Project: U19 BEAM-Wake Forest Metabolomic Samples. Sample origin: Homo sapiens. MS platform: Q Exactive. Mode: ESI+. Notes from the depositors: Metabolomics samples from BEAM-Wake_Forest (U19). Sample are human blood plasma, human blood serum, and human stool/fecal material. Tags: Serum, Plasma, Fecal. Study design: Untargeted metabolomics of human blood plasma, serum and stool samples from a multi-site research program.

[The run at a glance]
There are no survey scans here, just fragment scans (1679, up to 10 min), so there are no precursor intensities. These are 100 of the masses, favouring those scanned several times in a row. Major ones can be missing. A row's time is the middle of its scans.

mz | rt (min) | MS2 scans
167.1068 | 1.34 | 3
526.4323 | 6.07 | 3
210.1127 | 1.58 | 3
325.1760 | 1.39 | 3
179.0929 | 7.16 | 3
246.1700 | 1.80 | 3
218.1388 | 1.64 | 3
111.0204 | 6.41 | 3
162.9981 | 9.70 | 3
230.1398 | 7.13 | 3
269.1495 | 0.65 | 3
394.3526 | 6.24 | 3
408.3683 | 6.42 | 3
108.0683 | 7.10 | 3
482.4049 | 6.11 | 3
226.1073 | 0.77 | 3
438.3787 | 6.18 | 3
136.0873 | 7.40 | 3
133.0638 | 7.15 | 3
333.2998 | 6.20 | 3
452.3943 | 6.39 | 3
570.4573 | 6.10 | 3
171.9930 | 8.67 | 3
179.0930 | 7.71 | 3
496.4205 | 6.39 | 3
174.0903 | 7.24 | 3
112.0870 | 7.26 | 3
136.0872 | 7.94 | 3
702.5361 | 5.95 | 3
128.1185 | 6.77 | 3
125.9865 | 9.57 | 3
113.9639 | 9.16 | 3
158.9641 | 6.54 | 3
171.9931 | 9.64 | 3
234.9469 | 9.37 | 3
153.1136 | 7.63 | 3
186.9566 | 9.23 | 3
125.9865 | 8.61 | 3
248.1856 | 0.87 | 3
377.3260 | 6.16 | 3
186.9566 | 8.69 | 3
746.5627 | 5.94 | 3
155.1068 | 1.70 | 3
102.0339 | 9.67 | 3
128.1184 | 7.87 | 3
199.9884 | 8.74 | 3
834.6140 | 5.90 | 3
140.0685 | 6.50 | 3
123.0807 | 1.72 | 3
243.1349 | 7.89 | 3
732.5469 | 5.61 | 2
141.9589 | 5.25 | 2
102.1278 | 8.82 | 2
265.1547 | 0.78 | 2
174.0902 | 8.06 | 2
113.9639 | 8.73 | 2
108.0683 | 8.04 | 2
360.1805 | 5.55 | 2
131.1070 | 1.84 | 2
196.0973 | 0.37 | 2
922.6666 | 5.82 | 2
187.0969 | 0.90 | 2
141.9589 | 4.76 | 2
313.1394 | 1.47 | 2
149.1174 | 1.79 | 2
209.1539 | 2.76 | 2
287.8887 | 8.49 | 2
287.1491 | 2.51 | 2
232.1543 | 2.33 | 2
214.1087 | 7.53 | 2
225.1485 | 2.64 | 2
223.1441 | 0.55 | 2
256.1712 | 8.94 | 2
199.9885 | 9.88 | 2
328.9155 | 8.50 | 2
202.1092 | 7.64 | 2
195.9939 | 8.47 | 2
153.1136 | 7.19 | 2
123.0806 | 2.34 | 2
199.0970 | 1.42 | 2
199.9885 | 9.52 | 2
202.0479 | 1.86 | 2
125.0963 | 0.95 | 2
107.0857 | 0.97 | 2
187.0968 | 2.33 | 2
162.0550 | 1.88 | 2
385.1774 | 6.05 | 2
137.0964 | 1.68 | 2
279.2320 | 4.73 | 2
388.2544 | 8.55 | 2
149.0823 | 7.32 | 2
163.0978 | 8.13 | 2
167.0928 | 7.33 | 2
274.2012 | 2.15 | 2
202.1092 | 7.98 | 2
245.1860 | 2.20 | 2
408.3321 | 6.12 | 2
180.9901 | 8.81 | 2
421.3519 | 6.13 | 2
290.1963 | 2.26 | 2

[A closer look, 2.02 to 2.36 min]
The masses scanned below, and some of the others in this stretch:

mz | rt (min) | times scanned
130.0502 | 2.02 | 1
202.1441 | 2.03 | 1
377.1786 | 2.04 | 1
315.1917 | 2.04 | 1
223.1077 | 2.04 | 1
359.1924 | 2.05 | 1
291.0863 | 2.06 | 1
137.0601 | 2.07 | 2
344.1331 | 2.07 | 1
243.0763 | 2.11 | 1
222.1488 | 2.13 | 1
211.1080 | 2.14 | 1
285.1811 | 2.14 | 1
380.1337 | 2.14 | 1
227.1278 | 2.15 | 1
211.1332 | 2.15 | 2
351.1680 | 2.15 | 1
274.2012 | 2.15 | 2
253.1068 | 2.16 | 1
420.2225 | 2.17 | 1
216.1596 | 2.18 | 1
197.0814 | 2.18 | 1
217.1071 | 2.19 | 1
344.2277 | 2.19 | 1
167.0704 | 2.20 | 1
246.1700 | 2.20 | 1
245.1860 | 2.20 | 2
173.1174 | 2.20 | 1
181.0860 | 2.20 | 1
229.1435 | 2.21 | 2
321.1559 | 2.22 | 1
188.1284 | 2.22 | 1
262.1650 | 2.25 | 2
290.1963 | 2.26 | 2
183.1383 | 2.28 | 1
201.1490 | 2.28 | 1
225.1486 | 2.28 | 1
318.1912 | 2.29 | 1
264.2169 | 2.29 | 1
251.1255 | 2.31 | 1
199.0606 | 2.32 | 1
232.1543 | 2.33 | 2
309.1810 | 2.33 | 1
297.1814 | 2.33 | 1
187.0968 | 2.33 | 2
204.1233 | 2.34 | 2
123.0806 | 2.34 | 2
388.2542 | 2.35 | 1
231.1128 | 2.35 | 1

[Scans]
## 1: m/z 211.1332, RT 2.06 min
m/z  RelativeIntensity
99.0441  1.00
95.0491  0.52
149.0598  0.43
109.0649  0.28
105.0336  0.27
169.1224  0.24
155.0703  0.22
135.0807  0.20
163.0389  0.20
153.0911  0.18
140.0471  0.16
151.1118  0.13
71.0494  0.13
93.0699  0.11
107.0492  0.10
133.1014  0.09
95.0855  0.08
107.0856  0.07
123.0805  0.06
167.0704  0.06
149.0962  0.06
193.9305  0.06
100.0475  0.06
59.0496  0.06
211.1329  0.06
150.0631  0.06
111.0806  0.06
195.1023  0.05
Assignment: The ion is C12H19O3+.
Annotated peaks: 59.0496: C3H7O+ (C9H12O2 lost); 71.0494: C4H7O+ (C8H12O2 lost); 93.0699: C7H9+ (C5H10O3 lost); 95.0491: C6H7O+ (C6H12O2 lost); 95.0855: C7H11+ (C5H8O3 lost); 99.0441: C5H7O2+ (C7H12O lost); 105.0336: C7H5O+; 107.0492: C7H7O+ (C5H12O2 lost); 107.0856: C8H11+ (C4H8O3 lost); 109.0649: C7H9O+ (C5H10O2 lost); 111.0806: C7H11O+ (C5H8O2 lost); 123.0805: C8H11O+ (C4H8O2 lost); 133.1014: C10H13+ (C2H6O3 lost); 135.0807: C9H11O+ (C3H8O2 lost); 140.0471: C7H8O3+•; 149.0598: C9H9O2+; 149.0962: C10H13O+ (C2H6O2 lost); 151.1118: C10H15O+ (C2H4O2 lost); 153.0911: C9H13O2+ (C3H6O lost); 155.0703: C8H11O3+ (C4H8 lost); 167.0704: C9H11O3+ (C3H8 lost); 169.1224: C10H17O2+ (C2H2O lost); 195.1023: C11H15O3+ (CH4 lost); 211.1329: C12H19O3+ precursor

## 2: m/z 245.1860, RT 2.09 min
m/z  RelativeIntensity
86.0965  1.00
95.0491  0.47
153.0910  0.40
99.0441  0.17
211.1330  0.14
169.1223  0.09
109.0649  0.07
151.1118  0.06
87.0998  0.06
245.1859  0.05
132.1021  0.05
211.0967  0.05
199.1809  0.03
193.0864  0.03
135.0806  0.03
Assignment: C12H25N2O3+; most likely C12H24N2O3 as [M+H]+. No structure assigned.
Chance of each structure for C12H24N2O3 [M+H]+: H-Leu-Ile-OH, CCC(C)C(NC(=O)C(N)CC(C)C)C(=O)O 6%; Leucylleucine, CC(C)CC(N)C(=O)NC(CC(C)C)C(=O)O 5%; something else 89%
Annotated peaks: 86.0965: C5H12N+ (C7H13NO3 lost); 95.0491: C6H7O+; 99.0441: C5H7O2+ (C7H18N2O lost); 109.0649: C7H9O+; 132.1021: C6H14NO2+ (C6H11NO lost); 151.1118: C10H15O+; 153.0910: C9H13O2+; 169.1223: C10H17O2+ (C2H8N2O lost); 245.1859: C12H25N2O3+ precursor

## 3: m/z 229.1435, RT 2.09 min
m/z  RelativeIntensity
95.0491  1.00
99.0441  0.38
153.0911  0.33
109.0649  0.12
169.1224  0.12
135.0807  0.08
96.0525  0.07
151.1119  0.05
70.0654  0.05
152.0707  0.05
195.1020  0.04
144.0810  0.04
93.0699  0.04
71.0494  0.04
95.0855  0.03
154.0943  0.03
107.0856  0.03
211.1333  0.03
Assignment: C12H21O4+; most likely C12H20O4 as [M+H]+. No structure assigned.
Annotated peaks: 95.0491: C6H7O+ (C6H14O3 lost); 99.0441: C5H7O2+ (C7H14O2 lost); 109.0649: C7H9O+ (C5H12O3 lost); 135.0807: C9H11O+; 151.1119: C10H15O+ (C2H6O3 lost); 153.0911: C9H13O2+ (C3H8O2 lost); 169.1224: C10H17O2+ (C2H4O2 lost); 195.1020: C11H15O3+

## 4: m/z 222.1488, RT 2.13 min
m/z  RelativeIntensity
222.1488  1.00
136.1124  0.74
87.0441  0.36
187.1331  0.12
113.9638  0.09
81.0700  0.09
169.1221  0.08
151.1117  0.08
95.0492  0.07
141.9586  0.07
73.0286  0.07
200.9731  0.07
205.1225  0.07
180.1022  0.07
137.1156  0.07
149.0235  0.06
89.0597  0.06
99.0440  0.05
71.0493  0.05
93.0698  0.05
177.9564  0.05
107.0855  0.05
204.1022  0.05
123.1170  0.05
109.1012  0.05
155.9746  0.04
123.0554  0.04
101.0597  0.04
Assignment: Best ion formula, uncertain: C13H20NO2+.
Annotated peaks: 71.0493: C4H7O+ (C9H13NO lost); 73.0286: C3H5O2+ (C10H15N lost); 81.0700: C6H9+ (C7H11NO2 lost); 87.0441: C4H7O2+ (C9H13N lost); 93.0698: C7H9+ (C6H11NO2 lost); 95.0492: C6H7O+ (C7H13NO lost); 99.0440: C5H7O2+ (C8H13N lost); 101.0597: C5H9O2+ (C8H11N lost); 107.0855: C8H11+ (C5H9NO2 lost); 109.1012: C8H13+ (C5H7NO2 lost); 123.1170: C9H15+ (C4H5NO2 lost); 136.1124: C9H14N+ (C4H6O2 lost); 151.1117: C10H15O+ (C3H5NO lost); 169.1221: C10H17O2+ (C3H3N lost); 180.1022: C10H14NO2+ (C3H6 lost); 205.1225: C13H17O2+ (NH3 lost); 222.1488: C13H20NO2+ precursor

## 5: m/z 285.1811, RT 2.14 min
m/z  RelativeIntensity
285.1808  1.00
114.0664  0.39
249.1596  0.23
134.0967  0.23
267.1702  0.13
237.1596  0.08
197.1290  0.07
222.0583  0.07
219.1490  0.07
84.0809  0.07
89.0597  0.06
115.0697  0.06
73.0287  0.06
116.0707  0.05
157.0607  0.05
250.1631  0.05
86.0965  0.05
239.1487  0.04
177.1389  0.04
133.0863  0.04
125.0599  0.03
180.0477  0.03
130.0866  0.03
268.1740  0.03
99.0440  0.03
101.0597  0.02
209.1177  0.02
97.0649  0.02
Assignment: Best ion formula, uncertain: C14H25N2O4+. This scan alone may not settle the call.
Annotated peaks: 73.0287: C3H5O2+; 84.0809: C5H10N+; 86.0965: C5H12N+ (C9H13NO4 lost); 97.0649: C6H9O+ (C8H16N2O3 lost); 99.0440: C5H7O2+ (C9H18N2O2 lost); 101.0597: C5H9O2+ (C9H16N2O2 lost); 125.0599: C7H9O2+ (C7H16N2O2 lost); 130.0866: C6H12NO2+ (C8H13NO2 lost); 134.0967: C9H12N+ (C5H13NO4 lost); 157.0607: C6H9N2O3+ (C8H16O lost); 177.1389: C11H17N2+ (C3H8O4 lost); 197.1290: C10H17N2O2+ (C4H8O2 lost); 209.1177: C12H17O3+ (C2H8N2O lost); 219.1490: C13H19N2O+; 237.1596: C13H21N2O2+ (CH4O2 lost); 249.1596: C14H21N2O2+ (2 H2O lost); 267.1702: C14H23N2O3+ (H2O lost); 285.1808: C14H25N2O4+ precursor

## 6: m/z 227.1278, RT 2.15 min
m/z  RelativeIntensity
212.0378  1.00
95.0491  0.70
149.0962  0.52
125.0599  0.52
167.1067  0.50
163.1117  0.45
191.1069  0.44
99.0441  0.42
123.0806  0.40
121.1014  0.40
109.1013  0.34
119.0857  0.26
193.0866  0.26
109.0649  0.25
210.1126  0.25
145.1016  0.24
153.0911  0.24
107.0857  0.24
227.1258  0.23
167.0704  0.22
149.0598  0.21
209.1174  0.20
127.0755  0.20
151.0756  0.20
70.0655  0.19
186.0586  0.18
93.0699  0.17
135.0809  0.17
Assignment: Mass differences fit H2O to 209.1174, 2 H2O to 191.1069, C2H4O2 to 167.1067, CH2O2 + H2O to 163.1117. By mass alone: 163.1117 C11H15O+, 151.0756 C9H11O2+, 149.0962 C10H13O+, 135.0809 C9H11O+, 127.0755 C7H11O2+, 125.0599 C7H9O2+, 123.0806 C8H11O+, 121.1014 C9H13+, 119.0857 C9H11+, 109.1013 C8H13+, 109.0649 C7H9O+, 107.0857 C8H11+, 99.0441 C5H7O2+, 95.0491 C6H7O+, 93.0699 C7H9+, 70.0655 C4H8N+. Often a marker: 70.0655 (proline immonium); isomers are possible. Formula: undetermined. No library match.

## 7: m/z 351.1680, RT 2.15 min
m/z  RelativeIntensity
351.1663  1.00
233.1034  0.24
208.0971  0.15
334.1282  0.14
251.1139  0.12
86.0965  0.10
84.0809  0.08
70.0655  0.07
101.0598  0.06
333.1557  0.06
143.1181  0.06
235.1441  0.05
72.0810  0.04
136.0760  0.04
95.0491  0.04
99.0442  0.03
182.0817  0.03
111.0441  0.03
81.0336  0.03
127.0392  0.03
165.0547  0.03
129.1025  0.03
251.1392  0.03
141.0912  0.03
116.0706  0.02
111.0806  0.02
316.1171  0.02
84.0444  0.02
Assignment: By mass alone: 143.1181 C7H15N2O+, 141.0912 C8H13O2+, 136.0760 C8H10NO+, 129.1025 C6H13N2O+, 127.0392 C6H7O3+, 116.0706 C5H10NO2+, 111.0806 C7H11O+, 111.0441 C6H7O2+, 101.0598 C5H9O2+, 99.0442 C5H7O2+, 95.0491 C6H7O+, 86.0965 C5H12N+, 84.0809 C5H10N+, 84.0444 C4H6NO+, 81.0336 C5H5O+, 72.0810 C4H10N+, 70.0655 C4H8N+. Often a marker: 136.0760 (tyrosine immonium), 86.0965 (leucine or isoleucine immonium), 84.0809 (lysine or pipecolate immonium); isomers are possible. Formula: undetermined. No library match.

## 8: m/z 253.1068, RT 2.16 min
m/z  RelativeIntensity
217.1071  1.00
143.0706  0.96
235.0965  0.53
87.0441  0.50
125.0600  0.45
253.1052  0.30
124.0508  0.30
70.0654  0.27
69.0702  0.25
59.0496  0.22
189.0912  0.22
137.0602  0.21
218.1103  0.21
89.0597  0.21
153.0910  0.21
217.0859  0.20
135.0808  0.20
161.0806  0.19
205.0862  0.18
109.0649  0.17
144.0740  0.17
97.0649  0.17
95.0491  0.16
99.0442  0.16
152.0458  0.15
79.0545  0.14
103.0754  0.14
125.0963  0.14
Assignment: Ion C13H17O5+; neutral C13H16O5, RDBE 6; structure open.
Annotated peaks: 59.0496: C3H7O+ (C10H10O4 lost); 69.0702: C5H9+ (C8H8O5 lost); 79.0545: C6H7+ (C7H10O5 lost); 87.0441: C4H7O2+ (C9H10O3 lost); 89.0597: C4H9O2+ (C9H8O3 lost); 95.0491: C6H7O+ (C7H10O4 lost); 97.0649: C6H9O+ (C7H8O4 lost); 99.0442: C5H7O2+ (C8H10O3 lost); 103.0754: C5H11O2+ (C8H6O3 lost); 109.0649: C7H9O+ (C6H8O4 lost); 125.0600: C7H9O2+ (C6H8O3 lost); 125.0963: C8H13O+ (C5H4O4 lost); 135.0808: C9H11O+ (C4H6O4 lost); 137.0602: C8H9O2+ (C5H8O3 lost); 143.0706: C7H11O3+ (C6H6O2 lost); 153.0910: C9H13O2+ (C4H4O3 lost); 161.0806: C7H13O4+ (C6H4O lost); 189.0912: C12H13O2+ (CH2O2 + H2O lost); 205.0862: C12H13O3+ (CH4O2 lost); 217.0859: C13H13O3+ (2 H2O lost); 235.0965: C13H15O4+ (H2O lost); 253.1052: C13H17O5+ precursor

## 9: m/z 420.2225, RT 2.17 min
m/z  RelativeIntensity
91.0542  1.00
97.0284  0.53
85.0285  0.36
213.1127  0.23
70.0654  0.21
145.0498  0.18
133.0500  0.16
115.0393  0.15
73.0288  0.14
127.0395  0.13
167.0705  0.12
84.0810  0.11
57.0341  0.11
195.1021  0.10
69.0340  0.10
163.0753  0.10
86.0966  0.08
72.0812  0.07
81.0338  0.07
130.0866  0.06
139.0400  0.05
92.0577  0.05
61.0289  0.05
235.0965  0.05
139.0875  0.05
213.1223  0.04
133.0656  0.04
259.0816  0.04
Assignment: The ion is C19H34NO9+.
Annotated peaks: 57.0341: C3H5O+; 61.0289: C2H5O2+; 69.0340: C4H5O+; 73.0288: C3H5O2+; 81.0338: C5H5O+; 85.0285: C4H5O2+; 91.0542: C7H7+; 97.0284: C5H5O2+; 115.0393: C5H7O3+; 127.0395: C6H7O3+; 133.0500: C5H9O4+; 133.0656: C9H9O+; 139.0400: C7H7O3+; 145.0498: C6H9O4+; 163.0753: C10H11O2+; 167.0705: C9H11O3+; 195.1021: C11H15O3+; 213.1127: C11H17O4+; 259.0816: C11H15O7+ (C8H19NO2 lost)

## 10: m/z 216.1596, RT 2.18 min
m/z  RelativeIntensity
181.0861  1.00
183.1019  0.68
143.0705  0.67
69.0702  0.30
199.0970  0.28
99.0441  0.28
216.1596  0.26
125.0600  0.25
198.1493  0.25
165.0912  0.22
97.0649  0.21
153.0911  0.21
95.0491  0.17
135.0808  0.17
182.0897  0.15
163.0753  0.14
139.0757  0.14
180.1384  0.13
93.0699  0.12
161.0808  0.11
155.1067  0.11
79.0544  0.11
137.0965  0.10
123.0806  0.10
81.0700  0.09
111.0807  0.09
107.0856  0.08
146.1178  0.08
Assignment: The ion is C11H22NO3+.
Annotated peaks: 69.0702: C5H9+ (C6H13NO3 lost); 79.0544: C6H7+; 81.0700: C6H9+ (C5H13NO3 lost); 93.0699: C7H9+; 95.0491: C6H7O+; 97.0649: C6H9O+ (C5H13NO2 lost); 99.0441: C5H7O2+ (C6H15NO lost); 107.0856: C8H11+; 111.0807: C7H11O+ (C4H11NO2 lost); 123.0806: C8H11O+; 135.0808: C9H11O+; 137.0965: C9H13O+; 139.0757: C8H11O2+; 143.0705: C7H11O3+ (C4H11N lost); 146.1178: C7H16NO2+ (C4H6O lost); 153.0911: C9H13O2+; 155.1067: C9H15O2+ (C2H7NO lost); 180.1384: C11H18NO+ (2 H2O lost); 198.1493: C11H20NO2+ (H2O lost); 216.1596: C11H22NO3+ precursor

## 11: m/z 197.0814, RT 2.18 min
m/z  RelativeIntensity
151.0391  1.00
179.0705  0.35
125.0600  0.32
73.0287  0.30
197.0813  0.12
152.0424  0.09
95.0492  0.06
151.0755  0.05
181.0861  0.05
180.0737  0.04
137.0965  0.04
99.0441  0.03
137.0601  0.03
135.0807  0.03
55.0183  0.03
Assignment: Tentatively beta-Hydroxypropiovanillone, COc1cc(C(=O)CCO)ccc1O (C10H12O4, [M+H]+).
Chance of each structure for C10H12O4 [M+H]+: beta-Hydroxypropiovanillone, COc1cc(C(=O)CCO)ccc1O 55%; 3-hydroxy-1-(3-hydroxy-4-methoxyphenyl)propan-1-one, COc1ccc(C(=O)CCO)cc1O 3%; something else 42%
Annotated peaks: 73.0287: C3H5O2+ (C7H8O2 lost); 95.0492: C6H7O+ (C4H6O3 lost); 125.0600: C7H9O2+ (C3H4O2 lost); 151.0391: C8H7O3+ (C2H6O lost); 151.0755: C9H11O2+ (CH2O2 lost); 179.0705: C10H11O3+ (H2O lost); 197.0813: C10H13O4+ precursor

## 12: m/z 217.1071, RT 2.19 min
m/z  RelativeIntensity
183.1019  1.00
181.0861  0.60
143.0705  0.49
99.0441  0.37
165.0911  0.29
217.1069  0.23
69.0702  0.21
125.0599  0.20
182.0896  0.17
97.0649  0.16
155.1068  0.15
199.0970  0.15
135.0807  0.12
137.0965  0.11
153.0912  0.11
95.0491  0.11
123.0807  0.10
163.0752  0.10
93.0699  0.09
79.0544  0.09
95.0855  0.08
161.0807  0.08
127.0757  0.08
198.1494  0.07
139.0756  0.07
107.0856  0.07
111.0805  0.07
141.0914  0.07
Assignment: The ion is C10H17O5+.
Annotated peaks: 69.0702: C5H9+ (C5H8O5 lost); 79.0544: C6H7+ (C4H10O5 lost); 93.0699: C7H9+ (C3H8O5 lost); 95.0491: C6H7O+ (C4H10O4 lost); 95.0855: C7H11+ (C3H6O5 lost); 97.0649: C6H9O+ (C4H8O4 lost); 99.0441: C5H7O2+ (C5H10O3 lost); 107.0856: C8H11+ (C2H6O5 lost); 111.0805: C7H11O+ (C3H6O4 lost); 123.0807: C8H11O+ (C2H6O4 lost); 125.0599: C7H9O2+ (C3H8O3 lost); 127.0757: C7H11O2+ (C3H6O3 lost); 135.0807: C9H11O+; 137.0965: C9H13O+ (CH4O4 lost); 139.0756: C8H11O2+ (C2H6O3 lost); 141.0914: C8H13O2+ (C2H4O3 lost); 143.0705: C7H11O3+ (C3H6O2 lost); 153.0912: C9H13O2+ (CH2O2 + H2O lost); 155.1068: C9H15O2+ (CH2O3 lost); 161.0807: C7H13O4+ (C3H4O lost); 163.0752: C10H11O2+ (3 H2O lost); 181.0861: C10H13O3+ (2 H2O lost); 199.0970: C10H15O4+ (H2O lost); 217.1069: C10H17O5+ precursor

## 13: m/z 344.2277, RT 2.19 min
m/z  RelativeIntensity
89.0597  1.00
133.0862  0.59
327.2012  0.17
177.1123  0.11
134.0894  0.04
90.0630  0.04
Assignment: [M+NH4]+ of C14H30O8: heptaethylene glycol, OCCOCCOCCOCCOCCOCCOCCO, or an isomer much like it. Class: Organooxygen compounds.
Chance of each structure for C14H30O8 [M+NH4]+: heptaethylene glycol, OCCOCCOCCOCCOCCOCCOCCO 48%; something else 52%
Annotated peaks: 89.0597: C4H9O2+; 133.0862: C6H13O3+; 177.1123: C8H17O4+; 327.2012: C14H31O8+ (NH3 lost)

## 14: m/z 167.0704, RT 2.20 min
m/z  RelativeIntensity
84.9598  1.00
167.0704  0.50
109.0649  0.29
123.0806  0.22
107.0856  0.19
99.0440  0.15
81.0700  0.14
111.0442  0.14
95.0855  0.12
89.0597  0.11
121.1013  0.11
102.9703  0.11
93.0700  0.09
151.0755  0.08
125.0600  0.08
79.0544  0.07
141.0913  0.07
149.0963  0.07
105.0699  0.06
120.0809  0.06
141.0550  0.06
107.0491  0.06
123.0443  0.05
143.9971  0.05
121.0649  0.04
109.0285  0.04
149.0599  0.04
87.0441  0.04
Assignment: The ion is C9H11O3+. May be an in-source fragment.

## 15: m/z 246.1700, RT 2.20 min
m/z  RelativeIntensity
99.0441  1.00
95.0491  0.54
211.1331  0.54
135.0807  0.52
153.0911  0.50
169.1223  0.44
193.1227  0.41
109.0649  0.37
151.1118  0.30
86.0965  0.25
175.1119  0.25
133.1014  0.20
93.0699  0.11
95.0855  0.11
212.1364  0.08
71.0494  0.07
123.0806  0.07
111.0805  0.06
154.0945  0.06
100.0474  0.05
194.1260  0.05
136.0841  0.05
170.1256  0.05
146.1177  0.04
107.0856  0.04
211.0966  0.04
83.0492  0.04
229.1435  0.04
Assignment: Comes out with scan 3, and the two masses fit one molecule, C12H20O4, as [M+H]+ there and [M+NH4]+ here. That would make the ion C12H24NO4+.
Annotated peaks: 71.0494: C4H7O+ (C8H17NO3 lost); 93.0699: C7H9+; 95.0491: C6H7O+; 95.0855: C7H11+ (C5H13NO4 lost); 99.0441: C5H7O2+ (C7H17NO2 lost); 107.0856: C8H11+; 109.0649: C7H9O+; 111.0805: C7H11O+ (C5H13NO3 lost); 123.0806: C8H11O+; 133.1014: C10H13+; 135.0807: C9H11O+; 151.1118: C10H15O+; 153.0911: C9H13O2+; 169.1223: C10H17O2+ (C2H7NO2 lost); 175.1119: C12H15O+; 193.1227: C12H17O2+ (2 H2O + NH3 lost); 211.1331: C12H19O3+ (H2O + NH3 lost)

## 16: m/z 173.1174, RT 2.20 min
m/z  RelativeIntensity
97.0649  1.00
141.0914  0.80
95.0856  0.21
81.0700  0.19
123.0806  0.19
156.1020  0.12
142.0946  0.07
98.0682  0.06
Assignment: The ion is C9H17O3+.
Annotated peaks: 81.0700: C6H9+ (C3H8O3 lost); 95.0856: C7H11+ (C2H6O3 lost); 97.0649: C6H9O+ (C3H8O2 lost); 123.0806: C8H11O+; 141.0914: C8H13O2+ (CH4O lost)

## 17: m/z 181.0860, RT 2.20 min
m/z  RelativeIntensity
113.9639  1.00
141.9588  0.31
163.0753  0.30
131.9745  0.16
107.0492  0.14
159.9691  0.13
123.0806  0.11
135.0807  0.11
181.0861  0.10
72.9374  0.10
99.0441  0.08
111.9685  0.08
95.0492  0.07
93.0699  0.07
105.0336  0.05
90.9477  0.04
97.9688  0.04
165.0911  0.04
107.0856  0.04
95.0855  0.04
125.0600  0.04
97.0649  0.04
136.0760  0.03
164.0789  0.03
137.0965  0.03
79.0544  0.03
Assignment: Best ion formula, uncertain: C10H13O3+. Some main peaks are unassigned, so the spectrum may be mixed.

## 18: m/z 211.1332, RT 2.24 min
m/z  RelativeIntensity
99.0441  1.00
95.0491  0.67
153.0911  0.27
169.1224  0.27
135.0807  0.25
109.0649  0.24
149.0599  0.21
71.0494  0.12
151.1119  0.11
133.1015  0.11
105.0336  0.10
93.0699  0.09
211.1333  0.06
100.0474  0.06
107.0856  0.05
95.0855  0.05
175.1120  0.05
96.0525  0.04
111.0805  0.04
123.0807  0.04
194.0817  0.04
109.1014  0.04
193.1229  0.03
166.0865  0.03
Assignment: Comes out with scan 3, and the two masses fit one molecule, C12H20O4, as [M+H]+ there and [M+H-H2O]+ here. That would make the ion C12H19O3+.
Annotated peaks: 71.0494: C4H7O+ (C8H12O2 lost); 93.0699: C7H9+ (C5H10O3 lost); 95.0491: C6H7O+ (C6H12O2 lost); 95.0855: C7H11+ (C5H8O3 lost); 99.0441: C5H7O2+ (C7H12O lost); 105.0336: C7H5O+; 107.0856: C8H11+ (C4H8O3 lost); 109.0649: C7H9O+ (C5H10O2 lost); 111.0805: C7H11O+ (C5H8O2 lost); 133.1015: C10H13+ (C2H6O3 lost); 135.0807: C9H11O+ (C3H8O2 lost); 149.0599: C9H9O2+; 151.1119: C10H15O+ (C2H4O2 lost); 153.0911: C9H13O2+ (C3H6O lost); 169.1224: C10H17O2+ (C2H2O lost); 175.1120: C12H15O+ (2 H2O lost); 211.1333: C12H19O3+ precursor

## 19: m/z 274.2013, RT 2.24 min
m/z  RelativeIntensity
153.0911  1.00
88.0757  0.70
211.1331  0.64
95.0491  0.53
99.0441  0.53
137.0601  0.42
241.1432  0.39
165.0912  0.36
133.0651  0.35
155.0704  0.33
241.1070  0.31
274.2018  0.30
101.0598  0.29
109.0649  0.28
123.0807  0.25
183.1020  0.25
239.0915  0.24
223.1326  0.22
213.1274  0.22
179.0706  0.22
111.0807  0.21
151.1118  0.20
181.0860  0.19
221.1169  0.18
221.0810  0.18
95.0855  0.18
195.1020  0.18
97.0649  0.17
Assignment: Best ion formula, uncertain: C14H28NO4+. This scan alone may not settle the call.
Annotated peaks: 88.0757: C4H10NO+ (C10H18O3 lost); 95.0491: C6H7O+; 95.0855: C7H11+ (C7H17NO4 lost); 97.0649: C6H9O+ (C8H19NO3 lost); 99.0441: C5H7O2+ (C9H21NO2 lost); 101.0598: C5H9O2+ (C9H19NO2 lost); 109.0649: C7H9O+; 111.0807: C7H11O+ (C7H17NO3 lost); 123.0807: C8H11O+; 133.0651: C9H9O+; 137.0601: C8H9O2+; 211.1331: C12H19O3+; 274.2018: C14H28NO4+ precursor

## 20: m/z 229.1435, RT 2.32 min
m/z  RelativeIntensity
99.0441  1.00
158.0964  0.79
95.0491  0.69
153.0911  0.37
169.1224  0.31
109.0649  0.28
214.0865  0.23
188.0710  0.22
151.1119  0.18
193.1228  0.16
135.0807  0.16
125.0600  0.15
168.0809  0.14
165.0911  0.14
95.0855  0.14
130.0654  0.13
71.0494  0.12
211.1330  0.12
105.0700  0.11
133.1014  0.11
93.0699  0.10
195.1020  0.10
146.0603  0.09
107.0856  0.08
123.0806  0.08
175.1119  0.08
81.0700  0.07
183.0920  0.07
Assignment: C12H21O4+; most likely C12H20O4 as [M+H]+. No structure assigned.
Chance of each structure for C12H20O4 [M+H]+: 11-hydroxydodecane-2,5,8-trione, CC(=O)CCC(=O)CCC(=O)CCC(C)O 10%; something else 90%
Annotated peaks: 71.0494: C4H7O+ (C8H14O3 lost); 81.0700: C6H9+ (C6H12O4 lost); 93.0699: C7H9+ (C5H12O4 lost); 95.0491: C6H7O+ (C6H14O3 lost); 95.0855: C7H11+ (C5H10O4 lost); 99.0441: C5H7O2+ (C7H14O2 lost); 105.0700: C8H9+; 107.0856: C8H11+ (C4H10O4 lost); 109.0649: C7H9O+ (C5H12O3 lost); 123.0806: C8H11O+ (C4H10O3 lost); 125.0600: C7H9O2+ (C5H12O2 lost); 133.1014: C10H13+; 135.0807: C9H11O+; 151.1119: C10H15O+ (C2H6O3 lost); 153.0911: C9H13O2+ (C3H8O2 lost); 165.0911: C10H13O2+; 169.1224: C10H17O2+ (C2H4O2 lost); 175.1119: C12H15O+ (3 H2O lost); 193.1228: C12H17O2+ (2 H2O lost); 195.1020: C11H15O3+; 211.1330: C12H19O3+ (H2O lost)

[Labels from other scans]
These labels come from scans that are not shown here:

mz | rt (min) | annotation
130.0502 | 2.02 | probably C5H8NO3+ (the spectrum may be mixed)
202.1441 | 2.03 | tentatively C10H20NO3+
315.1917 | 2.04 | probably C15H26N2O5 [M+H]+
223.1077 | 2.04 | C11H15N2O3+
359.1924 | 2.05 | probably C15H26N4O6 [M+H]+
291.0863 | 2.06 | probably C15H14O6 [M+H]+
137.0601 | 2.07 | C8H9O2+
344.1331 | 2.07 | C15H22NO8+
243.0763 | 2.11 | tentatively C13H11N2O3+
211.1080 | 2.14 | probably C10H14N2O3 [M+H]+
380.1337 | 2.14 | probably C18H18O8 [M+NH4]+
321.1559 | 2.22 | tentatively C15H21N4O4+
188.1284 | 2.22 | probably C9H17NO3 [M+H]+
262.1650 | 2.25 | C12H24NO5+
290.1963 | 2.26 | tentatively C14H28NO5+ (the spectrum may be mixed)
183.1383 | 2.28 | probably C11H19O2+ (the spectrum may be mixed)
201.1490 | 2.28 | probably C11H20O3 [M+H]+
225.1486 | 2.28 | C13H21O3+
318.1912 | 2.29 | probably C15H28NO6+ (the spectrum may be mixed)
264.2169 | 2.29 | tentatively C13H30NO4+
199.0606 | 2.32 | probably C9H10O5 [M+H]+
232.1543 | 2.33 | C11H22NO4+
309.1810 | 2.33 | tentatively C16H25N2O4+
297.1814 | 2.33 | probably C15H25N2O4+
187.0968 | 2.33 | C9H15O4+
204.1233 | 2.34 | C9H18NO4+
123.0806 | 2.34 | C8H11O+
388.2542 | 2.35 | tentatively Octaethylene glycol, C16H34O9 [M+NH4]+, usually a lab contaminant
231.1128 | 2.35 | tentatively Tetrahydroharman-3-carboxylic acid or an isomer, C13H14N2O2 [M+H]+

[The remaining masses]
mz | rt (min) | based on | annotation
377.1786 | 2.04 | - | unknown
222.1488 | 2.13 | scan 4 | tentatively C13H20NO2+
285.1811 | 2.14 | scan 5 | tentatively C14H25N2O4+
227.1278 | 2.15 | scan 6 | unknown
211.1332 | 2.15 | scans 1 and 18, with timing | probably [M+H-H2O]+ of the molecule that gives 229.1435 (C12H20O4)
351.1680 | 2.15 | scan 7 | unknown
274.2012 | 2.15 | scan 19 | tentatively C14H28NO4+
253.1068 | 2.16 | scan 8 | C13H17O5+
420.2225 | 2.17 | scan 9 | C19H34NO9+
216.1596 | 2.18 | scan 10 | C11H22NO3+
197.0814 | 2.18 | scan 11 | tentatively beta-Hydroxypropiovanillone, C10H12O4 [M+H]+
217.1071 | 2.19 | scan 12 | C10H17O5+
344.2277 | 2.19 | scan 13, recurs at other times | heptaethylene glycol or an isomer, C14H30O8 [M+NH4]+, usually a lab contaminant (perhaps background, or a peak's tail)
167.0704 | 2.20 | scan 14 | probably C9H11O3+
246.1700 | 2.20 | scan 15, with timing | probably [M+NH4]+ of the molecule that gives 229.1435 (C12H20O4)
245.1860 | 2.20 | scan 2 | probably C12H24N2O3 [M+H]+
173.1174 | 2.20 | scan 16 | C9H17O3+
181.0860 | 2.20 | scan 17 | tentatively C10H13O3+ (the spectrum may be mixed)
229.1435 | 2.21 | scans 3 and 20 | probably C12H20O4 [M+H]+
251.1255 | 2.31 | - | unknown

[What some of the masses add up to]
- At 2.21 min, 3 masses probably come from one molecule, C12H20O4: 229.1435 [M+H]+, 246.1700 [M+NH4]+ and 211.1332 [M+H-H2O]+.